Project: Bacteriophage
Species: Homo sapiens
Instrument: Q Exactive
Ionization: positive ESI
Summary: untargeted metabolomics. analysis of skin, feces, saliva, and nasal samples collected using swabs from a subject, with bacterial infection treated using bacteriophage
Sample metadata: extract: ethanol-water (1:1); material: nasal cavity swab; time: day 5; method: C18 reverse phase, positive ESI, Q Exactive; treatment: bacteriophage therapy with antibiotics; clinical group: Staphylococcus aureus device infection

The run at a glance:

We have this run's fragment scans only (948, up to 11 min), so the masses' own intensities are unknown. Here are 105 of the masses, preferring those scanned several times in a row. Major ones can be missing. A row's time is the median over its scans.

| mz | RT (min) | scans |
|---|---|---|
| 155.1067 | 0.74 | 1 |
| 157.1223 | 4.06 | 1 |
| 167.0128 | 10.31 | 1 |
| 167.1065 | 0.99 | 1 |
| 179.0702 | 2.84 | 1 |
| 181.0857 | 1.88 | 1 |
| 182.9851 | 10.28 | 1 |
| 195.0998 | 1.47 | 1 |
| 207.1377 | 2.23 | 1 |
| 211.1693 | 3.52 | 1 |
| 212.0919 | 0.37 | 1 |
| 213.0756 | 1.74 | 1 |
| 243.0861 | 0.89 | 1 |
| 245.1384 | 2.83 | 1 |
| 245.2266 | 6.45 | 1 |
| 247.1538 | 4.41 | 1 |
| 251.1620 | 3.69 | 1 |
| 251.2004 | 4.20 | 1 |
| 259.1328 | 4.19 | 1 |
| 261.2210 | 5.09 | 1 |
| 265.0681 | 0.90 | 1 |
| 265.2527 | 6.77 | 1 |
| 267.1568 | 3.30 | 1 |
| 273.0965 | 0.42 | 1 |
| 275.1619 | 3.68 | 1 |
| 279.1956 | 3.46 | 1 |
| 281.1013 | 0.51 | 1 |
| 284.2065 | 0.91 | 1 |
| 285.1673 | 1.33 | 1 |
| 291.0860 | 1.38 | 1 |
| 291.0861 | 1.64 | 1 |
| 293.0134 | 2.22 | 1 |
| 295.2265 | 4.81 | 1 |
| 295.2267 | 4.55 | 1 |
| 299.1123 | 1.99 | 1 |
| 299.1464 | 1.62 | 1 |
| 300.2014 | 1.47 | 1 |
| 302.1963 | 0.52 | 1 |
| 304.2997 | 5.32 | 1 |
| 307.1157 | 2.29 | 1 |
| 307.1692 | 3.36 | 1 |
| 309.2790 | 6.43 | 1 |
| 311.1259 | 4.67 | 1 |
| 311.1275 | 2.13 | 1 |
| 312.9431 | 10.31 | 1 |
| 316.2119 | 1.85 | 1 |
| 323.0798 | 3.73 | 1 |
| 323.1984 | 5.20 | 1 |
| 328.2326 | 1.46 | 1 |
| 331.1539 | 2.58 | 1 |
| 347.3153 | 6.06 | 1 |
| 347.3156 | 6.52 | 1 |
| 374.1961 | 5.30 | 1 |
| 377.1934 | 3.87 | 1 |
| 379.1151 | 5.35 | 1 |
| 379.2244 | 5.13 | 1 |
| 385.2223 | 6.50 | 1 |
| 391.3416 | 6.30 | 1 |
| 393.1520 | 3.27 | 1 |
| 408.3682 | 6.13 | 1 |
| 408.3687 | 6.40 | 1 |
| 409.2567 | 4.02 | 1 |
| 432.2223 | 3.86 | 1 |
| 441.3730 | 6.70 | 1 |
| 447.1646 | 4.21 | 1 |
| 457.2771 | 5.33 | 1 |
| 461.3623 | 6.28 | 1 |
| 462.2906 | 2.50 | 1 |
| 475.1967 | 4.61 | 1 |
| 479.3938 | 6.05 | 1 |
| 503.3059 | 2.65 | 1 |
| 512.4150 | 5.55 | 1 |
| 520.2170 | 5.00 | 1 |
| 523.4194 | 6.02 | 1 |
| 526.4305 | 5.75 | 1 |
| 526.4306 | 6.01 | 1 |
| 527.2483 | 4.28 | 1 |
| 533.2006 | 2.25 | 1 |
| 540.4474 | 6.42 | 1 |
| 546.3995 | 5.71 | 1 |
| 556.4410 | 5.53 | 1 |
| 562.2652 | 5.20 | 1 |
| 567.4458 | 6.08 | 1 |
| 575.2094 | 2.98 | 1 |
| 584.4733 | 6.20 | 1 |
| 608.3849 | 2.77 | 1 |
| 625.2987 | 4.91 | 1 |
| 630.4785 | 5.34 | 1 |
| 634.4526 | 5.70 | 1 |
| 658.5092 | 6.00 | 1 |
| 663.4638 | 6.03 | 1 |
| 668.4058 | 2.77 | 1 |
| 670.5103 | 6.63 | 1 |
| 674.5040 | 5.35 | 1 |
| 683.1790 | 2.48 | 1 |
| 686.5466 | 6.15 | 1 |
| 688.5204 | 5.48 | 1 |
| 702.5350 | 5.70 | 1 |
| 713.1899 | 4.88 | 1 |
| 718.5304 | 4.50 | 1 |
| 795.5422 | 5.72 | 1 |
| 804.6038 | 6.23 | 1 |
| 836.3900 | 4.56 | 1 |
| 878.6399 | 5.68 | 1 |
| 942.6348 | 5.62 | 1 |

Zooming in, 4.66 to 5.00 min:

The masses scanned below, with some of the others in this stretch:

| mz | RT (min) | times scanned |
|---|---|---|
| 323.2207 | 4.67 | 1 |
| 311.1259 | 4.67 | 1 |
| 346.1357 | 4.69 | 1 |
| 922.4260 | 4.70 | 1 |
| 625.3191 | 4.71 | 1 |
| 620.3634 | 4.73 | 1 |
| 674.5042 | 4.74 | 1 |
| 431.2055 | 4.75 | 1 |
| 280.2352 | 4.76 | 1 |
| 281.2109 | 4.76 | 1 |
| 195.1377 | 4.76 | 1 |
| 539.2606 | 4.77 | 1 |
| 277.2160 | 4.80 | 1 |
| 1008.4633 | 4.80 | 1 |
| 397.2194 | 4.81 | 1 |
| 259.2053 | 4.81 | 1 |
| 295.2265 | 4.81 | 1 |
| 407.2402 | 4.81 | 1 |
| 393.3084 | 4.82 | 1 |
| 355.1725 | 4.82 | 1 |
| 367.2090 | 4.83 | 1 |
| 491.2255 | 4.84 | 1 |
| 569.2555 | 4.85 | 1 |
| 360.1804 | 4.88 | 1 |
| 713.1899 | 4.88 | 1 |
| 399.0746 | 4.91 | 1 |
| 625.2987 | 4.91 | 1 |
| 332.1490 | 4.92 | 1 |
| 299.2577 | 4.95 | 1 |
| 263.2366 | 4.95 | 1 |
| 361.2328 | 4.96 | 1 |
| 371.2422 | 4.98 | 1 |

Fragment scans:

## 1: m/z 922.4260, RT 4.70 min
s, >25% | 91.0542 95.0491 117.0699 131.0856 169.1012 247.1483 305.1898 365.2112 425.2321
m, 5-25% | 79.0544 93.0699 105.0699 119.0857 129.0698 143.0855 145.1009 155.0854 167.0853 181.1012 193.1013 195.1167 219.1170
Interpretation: Low-mass fragments fit 169.1012 C13H13+, 155.0854 C12H11+, 145.1009 C11H13+, 143.0855 C11H11+, 131.0856 C10H11+, 129.0698 C10H9+, 119.0857 C9H11+, 117.0699 C9H9+, 105.0699 C8H9+, 95.0491 C6H7O+, 93.0699 C7H9+, 91.0542 C7H7+, 79.0544 C6H7+. Possible markers: 91.0542 (benzyl or tropylium). No formula scored well. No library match.

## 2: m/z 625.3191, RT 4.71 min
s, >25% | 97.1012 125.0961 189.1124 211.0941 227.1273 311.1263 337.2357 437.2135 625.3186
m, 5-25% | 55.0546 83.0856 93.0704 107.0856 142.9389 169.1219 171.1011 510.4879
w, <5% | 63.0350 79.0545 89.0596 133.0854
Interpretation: Tentative composition C30H50NaO12+.
Peak formulas, by exact mass: 625.3186 = precursor; 437.2135 = C21H34NaO8+; 337.2357 = C18H34NaO4+; 227.1273 = C12H19O4+; 211.0941 = C9H16NaO4+; 189.1124 = C9H17O4+; 171.1011 = C9H15O3+; 169.1219 = C10H17O2+; 133.0854 = C6H13O3+; 125.0961 = C8H13O+; 107.0856 = C8H11+; 97.1012 = C7H13+; 93.0704 = C7H9+; 89.0596 = C4H9O2+; 83.0856 = C6H11+; 79.0545 = C6H7+; 55.0546 = C4H7+

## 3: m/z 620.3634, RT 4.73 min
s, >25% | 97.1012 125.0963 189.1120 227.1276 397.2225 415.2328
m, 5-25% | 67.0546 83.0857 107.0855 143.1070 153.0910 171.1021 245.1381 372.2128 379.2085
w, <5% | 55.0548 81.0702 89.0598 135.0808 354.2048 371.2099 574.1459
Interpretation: Tentative composition C30H54NO12+.
Peak formulas, by exact mass: 415.2328 = C21H35O8+; 397.2225 = C21H33O7+; 245.1381 = C12H21O5+; 227.1276 = C12H19O4+; 189.1120 = C9H17O4+; 171.1021 = C9H15O3+; 153.0910 = C9H13O2+; 143.1070 = C8H15O2+; 125.0963 = C8H13O+; 107.0855 = C8H11+; 97.1012 = C7H13+; 89.0598 = C4H9O2+; 83.0857 = C6H11+; 81.0702 = C6H9+; 67.0546 = C5H7+

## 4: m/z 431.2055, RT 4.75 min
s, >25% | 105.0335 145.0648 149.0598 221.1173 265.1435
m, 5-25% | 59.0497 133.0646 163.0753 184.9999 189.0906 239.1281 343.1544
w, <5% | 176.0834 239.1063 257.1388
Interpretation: Tentative composition C24H31O7+. This ion alone may not settle the call. (p = 0.52).
Peak formulas, by exact mass: 343.1544 = C20H23O5+ loss of C4H8O2; 265.1435 = C15H21O4+; 257.1388 = C13H21O5+; 239.1281 = C13H19O4+; 239.1063 = C16H15O2+; 221.1173 = C13H17O3+; 189.0906 = C12H13O2+; 163.0753 = C10H11O2+; 149.0598 = C9H9O2+; 145.0648 = C10H9O+; 133.0646 = C9H9O+; 105.0335 = C7H5O+; 59.0497 = C3H7O+

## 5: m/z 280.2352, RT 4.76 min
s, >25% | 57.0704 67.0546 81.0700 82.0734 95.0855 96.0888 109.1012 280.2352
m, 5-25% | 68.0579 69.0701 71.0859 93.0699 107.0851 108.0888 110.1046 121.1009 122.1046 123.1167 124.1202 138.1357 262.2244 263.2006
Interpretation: Ion formula C18H31O2+; adduct and structure open. (p = 0.98) Class: Fatty Acyls. The selected precursor is its M+1 isotope peak.

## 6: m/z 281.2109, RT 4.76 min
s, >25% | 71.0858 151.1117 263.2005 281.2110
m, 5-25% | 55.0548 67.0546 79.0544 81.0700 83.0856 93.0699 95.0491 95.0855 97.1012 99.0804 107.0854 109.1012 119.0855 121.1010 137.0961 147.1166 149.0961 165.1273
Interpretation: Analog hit: FA 18:3;O2 | [M+H-H2O]+ | delta -12.0000 | -C. That gives C17H29O3+. Treat the relationship as a lead only.
Peak formulas, by exact mass: 281.2110 = precursor; 263.2005 = C17H27O2+ loss of H2O; 165.1273 = C11H17O+; 151.1117 = C10H15O+; 149.0961 = C10H13O+; 147.1166 = C11H15+; 137.0961 = C9H13O+; 121.1010 = C9H13+; 119.0855 = C9H11+; 109.1012 = C8H13+; 107.0854 = C8H11+; 99.0804 = C6H11O+; 97.1012 = C7H13+; 95.0855 = C7H11+; 95.0491 = C6H7O+; 93.0699 = C7H9+; 83.0856 = C6H11+; 81.0700 = C6H9+; 79.0544 = C6H7+; 71.0858 = C5H11+; 67.0546 = C5H7+; 55.0548 = C4H7+

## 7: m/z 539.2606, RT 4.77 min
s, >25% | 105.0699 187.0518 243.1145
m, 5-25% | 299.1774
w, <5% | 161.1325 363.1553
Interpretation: Low-mass fragments fit 105.0699 C8H9+. Ranked ion formulas (unconfirmed): C24H44O11P+, score 0.33; C29H40NaO8+, score 0.23. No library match.

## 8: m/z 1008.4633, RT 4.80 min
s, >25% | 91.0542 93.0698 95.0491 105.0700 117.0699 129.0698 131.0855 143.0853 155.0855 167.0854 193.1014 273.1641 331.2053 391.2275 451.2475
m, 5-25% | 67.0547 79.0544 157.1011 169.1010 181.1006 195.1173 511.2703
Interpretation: Low-mass fragments fit 169.1010 C13H13+, 157.1011 C12H13+, 155.0855 C12H11+, 143.0853 C11H11+, 131.0855 C10H11+, 129.0698 C10H9+, 117.0699 C9H9+, 105.0700 C8H9+, 95.0491 C6H7O+, 93.0698 C7H9+, 91.0542 C7H7+, 79.0544 C6H7+, 67.0547 C5H7+. Possible markers: 91.0542 (benzyl or tropylium). No formula scored well. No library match.

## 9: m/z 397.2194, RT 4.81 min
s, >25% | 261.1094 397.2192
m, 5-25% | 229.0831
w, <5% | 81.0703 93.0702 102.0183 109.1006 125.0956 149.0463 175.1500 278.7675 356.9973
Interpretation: Low-mass fragments fit 109.1006 C8H13+, 102.0183 C3H4NO3+, 93.0702 C7H9+, 81.0703 C6H9+. No formula scored well. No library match.

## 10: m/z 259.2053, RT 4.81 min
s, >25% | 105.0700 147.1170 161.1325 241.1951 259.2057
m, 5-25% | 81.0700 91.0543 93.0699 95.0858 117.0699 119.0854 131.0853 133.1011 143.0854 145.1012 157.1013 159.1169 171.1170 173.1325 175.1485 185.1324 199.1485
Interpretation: Ion formula C18H27O+; adduct and structure open. (p = 1.00). Class: Fatty Acyls.
Peak formulas, by exact mass: 259.2057 = precursor; 241.1951 = C18H25+ loss of H2O; 199.1485 = C15H19+ loss of C3H8O; 185.1324 = C14H17+ loss of C4H10O; 175.1485 = C13H19+ loss of C5H8O; 173.1325 = C13H17+ loss of C5H10O; 171.1170 = C13H15+ loss of C5H12O; 161.1325 = C12H17+ loss of C6H10O; 159.1169 = C12H15+; 157.1013 = C12H13+; 147.1170 = C11H15+; 145.1012 = C11H13+; 143.0854 = C11H11+; 133.1011 = C10H13+; 131.0853 = C10H11+; 119.0854 = C9H11+; 117.0699 = C9H9+; 105.0700 = C8H9+; 95.0858 = C7H11+; 93.0699 = C7H9+; 91.0543 = C7H7+; 81.0700 = C6H9+

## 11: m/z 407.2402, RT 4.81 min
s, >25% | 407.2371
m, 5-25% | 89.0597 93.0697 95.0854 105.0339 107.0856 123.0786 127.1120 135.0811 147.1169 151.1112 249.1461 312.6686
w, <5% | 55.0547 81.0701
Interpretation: Low-mass fragments fit 147.1169 C11H15+, 127.1120 C8H15O+, 107.0856 C8H11+, 95.0854 C7H11+, 93.0697 C7H9+, 89.0597 C4H9O2+, 81.0701 C6H9+, 55.0547 C4H7+. Possible markers: 89.0597 (polyethylene glycol unit). Ranked ion formulas (unconfirmed): C21H36NaO6+, score 0.28. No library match.

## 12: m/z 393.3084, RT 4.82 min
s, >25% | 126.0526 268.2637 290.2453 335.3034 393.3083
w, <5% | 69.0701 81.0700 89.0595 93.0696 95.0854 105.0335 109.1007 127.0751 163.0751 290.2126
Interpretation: [M+Na]+ of C21H42N2O3; probably Myristamidopropyl betaine, CCCCCCCCCCCCCC(=O)NCCC[N+](C)(C)CC(=O)[O-] or a near isomer. (p = 0.73). Class: Carboxylic acids and derivatives.
Peak formulas, by exact mass: 393.3083 = precursor; 335.3034 = C19H40N2NaO+ loss of C2H2O2; 290.2453 = C17H33NNaO+; 268.2637 = C17H34NO+; 163.0751 = C10H11O2+; 126.0526 = C4H9NNaO2+; 105.0335 = C7H5O+; 93.0696 = C7H9+; 81.0700 = C6H9+

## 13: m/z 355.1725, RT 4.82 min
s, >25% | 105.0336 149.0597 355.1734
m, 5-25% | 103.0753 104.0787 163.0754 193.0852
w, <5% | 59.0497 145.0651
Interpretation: Low-mass fragments fit 103.0753 C5H11O2+. Ranked ion formulas (unconfirmed): C16H28NaO7+, score 0.16. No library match.

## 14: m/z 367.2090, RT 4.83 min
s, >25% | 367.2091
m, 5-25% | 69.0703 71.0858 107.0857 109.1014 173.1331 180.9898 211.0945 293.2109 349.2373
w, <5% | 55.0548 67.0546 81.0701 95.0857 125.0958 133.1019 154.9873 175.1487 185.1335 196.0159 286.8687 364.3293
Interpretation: Tentative composition C18H32NaO6+. (p = 0.70).
Peak formulas, by exact mass: 367.2091 = precursor; 293.2109 = C18H29O3+; 211.0945 = C9H16NaO4+; 175.1487 = C13H19+; 173.1331 = C13H17+; 133.1019 = C10H13+; 125.0958 = C8H13O+; 109.1014 = C8H13+; 107.0857 = C8H11+; 95.0857 = C7H11+; 81.0701 = C6H9+; 71.0858 = C5H11+; 69.0703 = C5H9+; 67.0546 = C5H7+; 55.0548 = C4H7+

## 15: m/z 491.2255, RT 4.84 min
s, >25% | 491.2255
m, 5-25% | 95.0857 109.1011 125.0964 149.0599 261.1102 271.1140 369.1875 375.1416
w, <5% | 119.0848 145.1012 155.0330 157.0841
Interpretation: Ion C24H36NaO9+, likely [M+Na]+ of C24H36O9; structure open. (p = 0.91). Class: Benzene and substituted derivatives.
Peak formulas, by exact mass: 491.2255 = precursor; 375.1416 = C18H24NaO7+; 369.1875 = C17H30NaO7+; 261.1102 = C13H18NaO4+; 157.0841 = C6H14NaO3+; 155.0330 = C7H7O4+; 149.0599 = C9H9O2+; 145.1012 = C11H13+; 125.0964 = C8H13O+; 119.0848 = C9H11+; 109.1011 = C8H13+; 95.0857 = C7H11+

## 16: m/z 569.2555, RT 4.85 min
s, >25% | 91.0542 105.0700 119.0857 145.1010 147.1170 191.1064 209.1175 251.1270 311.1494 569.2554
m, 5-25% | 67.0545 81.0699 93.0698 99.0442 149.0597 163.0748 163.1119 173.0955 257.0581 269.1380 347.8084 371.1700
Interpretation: Low-mass fragments fit 163.1119 C11H15O+, 147.1170 C11H15+, 145.1010 C11H13+, 119.0857 C9H11+, 105.0700 C8H9+, 99.0442 C5H7O2+, 93.0698 C7H9+, 91.0542 C7H7+, 81.0699 C6H9+, 67.0545 C5H7+. Possible markers: 91.0542 (benzyl or tropylium). Ranked ion formulas (unconfirmed): C23H41N2O14+, score 0.50. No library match.

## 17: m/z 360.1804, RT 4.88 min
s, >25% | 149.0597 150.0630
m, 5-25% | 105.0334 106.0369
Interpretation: Tentative composition C20H26NO5+. This ion alone may not settle the call. (p = 0.61).
Peak formulas, by exact mass: 149.0597 = C9H9O2+; 105.0334 = C7H5O+

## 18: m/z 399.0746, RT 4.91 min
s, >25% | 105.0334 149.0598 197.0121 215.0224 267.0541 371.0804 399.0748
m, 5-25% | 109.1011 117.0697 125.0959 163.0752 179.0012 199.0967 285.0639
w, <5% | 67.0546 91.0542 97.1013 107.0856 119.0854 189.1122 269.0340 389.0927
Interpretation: Precursor loses CO to 371.0804. Ranked ion formulas (unconfirmed): C17H19O9S+, score 0.85. The first would be C17H18O9S as [M+H]+. Under C17H19O9S+: assigned ions: 371.0804 C16H19O8S+, 267.0541 C9H15O7S+, 215.0224 C5H11O7S+, 199.0967 C10H15O4+, 197.0121 C5H9O6S+, 179.0012 C5H7O5S+, 163.0752 C10H11O2+, 149.0598 C9H9O2+, 125.0959 C8H13O+, 119.0854 C9H11+, 117.0697 C9H9+, 109.1011 C8H13+, 107.0856 C8H11+, 105.0334 C7H5O+, 97.1013 C7H13+, 91.0542 C7H7+, 67.0546 C5H7+. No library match.

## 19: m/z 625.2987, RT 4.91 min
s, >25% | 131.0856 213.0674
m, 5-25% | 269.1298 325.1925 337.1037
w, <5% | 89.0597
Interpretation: Ranked ion formulas (unconfirmed): C28H50O13P+, score 0.57; C33H46NaO10+, score 0.33. The first would be C28H49O13P as [M+H]+. Under C28H50O13P+: fragment formulas: 337.1037 C13H22O8P+, 325.1925 C18H30O3P+, 269.1298 C14H22O3P+, 213.0674 C10H14O3P+, 131.0856 C10H11+. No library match.

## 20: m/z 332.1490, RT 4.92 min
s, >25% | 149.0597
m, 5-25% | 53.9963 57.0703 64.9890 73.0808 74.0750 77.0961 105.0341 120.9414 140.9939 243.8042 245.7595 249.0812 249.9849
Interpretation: Tentative composition C18H22NO5+. This scan alone may not settle the call. (p = 0.81).
Peak formulas, by exact mass: 149.0597 = C9H9O2+; 105.0341 = C7H5O+; 57.0703 = C4H9+

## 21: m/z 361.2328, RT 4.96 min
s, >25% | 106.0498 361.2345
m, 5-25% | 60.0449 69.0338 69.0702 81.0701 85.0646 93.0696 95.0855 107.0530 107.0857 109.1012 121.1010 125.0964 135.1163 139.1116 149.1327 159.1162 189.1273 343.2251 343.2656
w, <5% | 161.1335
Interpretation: C17H33N2O6+ fits the precursor's mass; [M+H]+ of C17H32N2O6. Structure not assigned.
Peak formulas, by exact mass: 361.2345 = precursor; 189.1273 = C13H17O+; 159.1162 = C12H15+; 149.1327 = C11H17+; 139.1116 = C9H15O+; 135.1163 = C10H15+; 125.0964 = C8H13O+; 121.1010 = C9H13+; 109.1012 = C8H13+; 107.0857 = C8H11+; 106.0498 = C3H8NO3+; 95.0855 = C7H11+; 93.0696 = C7H9+; 85.0646 = C5H9O+; 81.0701 = C6H9+; 69.0702 = C5H9+; 69.0338 = C4H5O+; 60.0449 = C2H6NO+

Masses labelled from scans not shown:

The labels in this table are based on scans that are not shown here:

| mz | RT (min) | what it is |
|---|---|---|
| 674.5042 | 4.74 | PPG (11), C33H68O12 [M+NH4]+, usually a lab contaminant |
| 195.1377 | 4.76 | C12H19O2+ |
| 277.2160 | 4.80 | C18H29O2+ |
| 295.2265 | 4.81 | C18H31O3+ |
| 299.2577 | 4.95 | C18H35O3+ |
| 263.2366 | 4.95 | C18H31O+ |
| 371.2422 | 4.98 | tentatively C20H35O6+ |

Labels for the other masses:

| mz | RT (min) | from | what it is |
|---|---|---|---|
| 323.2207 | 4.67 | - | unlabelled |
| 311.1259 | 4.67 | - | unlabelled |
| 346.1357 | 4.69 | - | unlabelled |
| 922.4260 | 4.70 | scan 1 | unlabelled |
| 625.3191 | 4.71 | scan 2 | tentatively C30H50NaO12+ |
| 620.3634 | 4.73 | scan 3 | tentatively C30H54NO12+ |
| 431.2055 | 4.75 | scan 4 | tentatively C24H31O7+ |
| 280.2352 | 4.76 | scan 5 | perhaps an isotope peak of C18H31O2+ |
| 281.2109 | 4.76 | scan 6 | C17H29O3+ |
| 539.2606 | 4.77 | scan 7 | unlabelled |
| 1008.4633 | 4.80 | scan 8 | unlabelled |
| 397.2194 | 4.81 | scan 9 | unlabelled |
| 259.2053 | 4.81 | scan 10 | C18H27O+ |
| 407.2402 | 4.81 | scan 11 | unlabelled |
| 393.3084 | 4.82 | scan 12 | likely Myristamidopropyl betaine or an isomer, C21H42N2O3 [M+Na]+, usually a lab contaminant |
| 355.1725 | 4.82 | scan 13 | unlabelled |
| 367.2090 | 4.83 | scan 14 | tentatively C18H32NaO6+ |
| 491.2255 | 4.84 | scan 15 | probably C24H36O9 [M+Na]+ |
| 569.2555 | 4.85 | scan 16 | unlabelled |
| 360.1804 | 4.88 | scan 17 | tentatively C20H26NO5+ |
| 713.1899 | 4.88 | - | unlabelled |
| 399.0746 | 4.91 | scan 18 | unlabelled |
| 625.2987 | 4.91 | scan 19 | unlabelled |
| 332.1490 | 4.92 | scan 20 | tentatively C18H22NO5+ |
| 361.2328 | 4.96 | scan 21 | probably C17H32N2O6 [M+H]+ |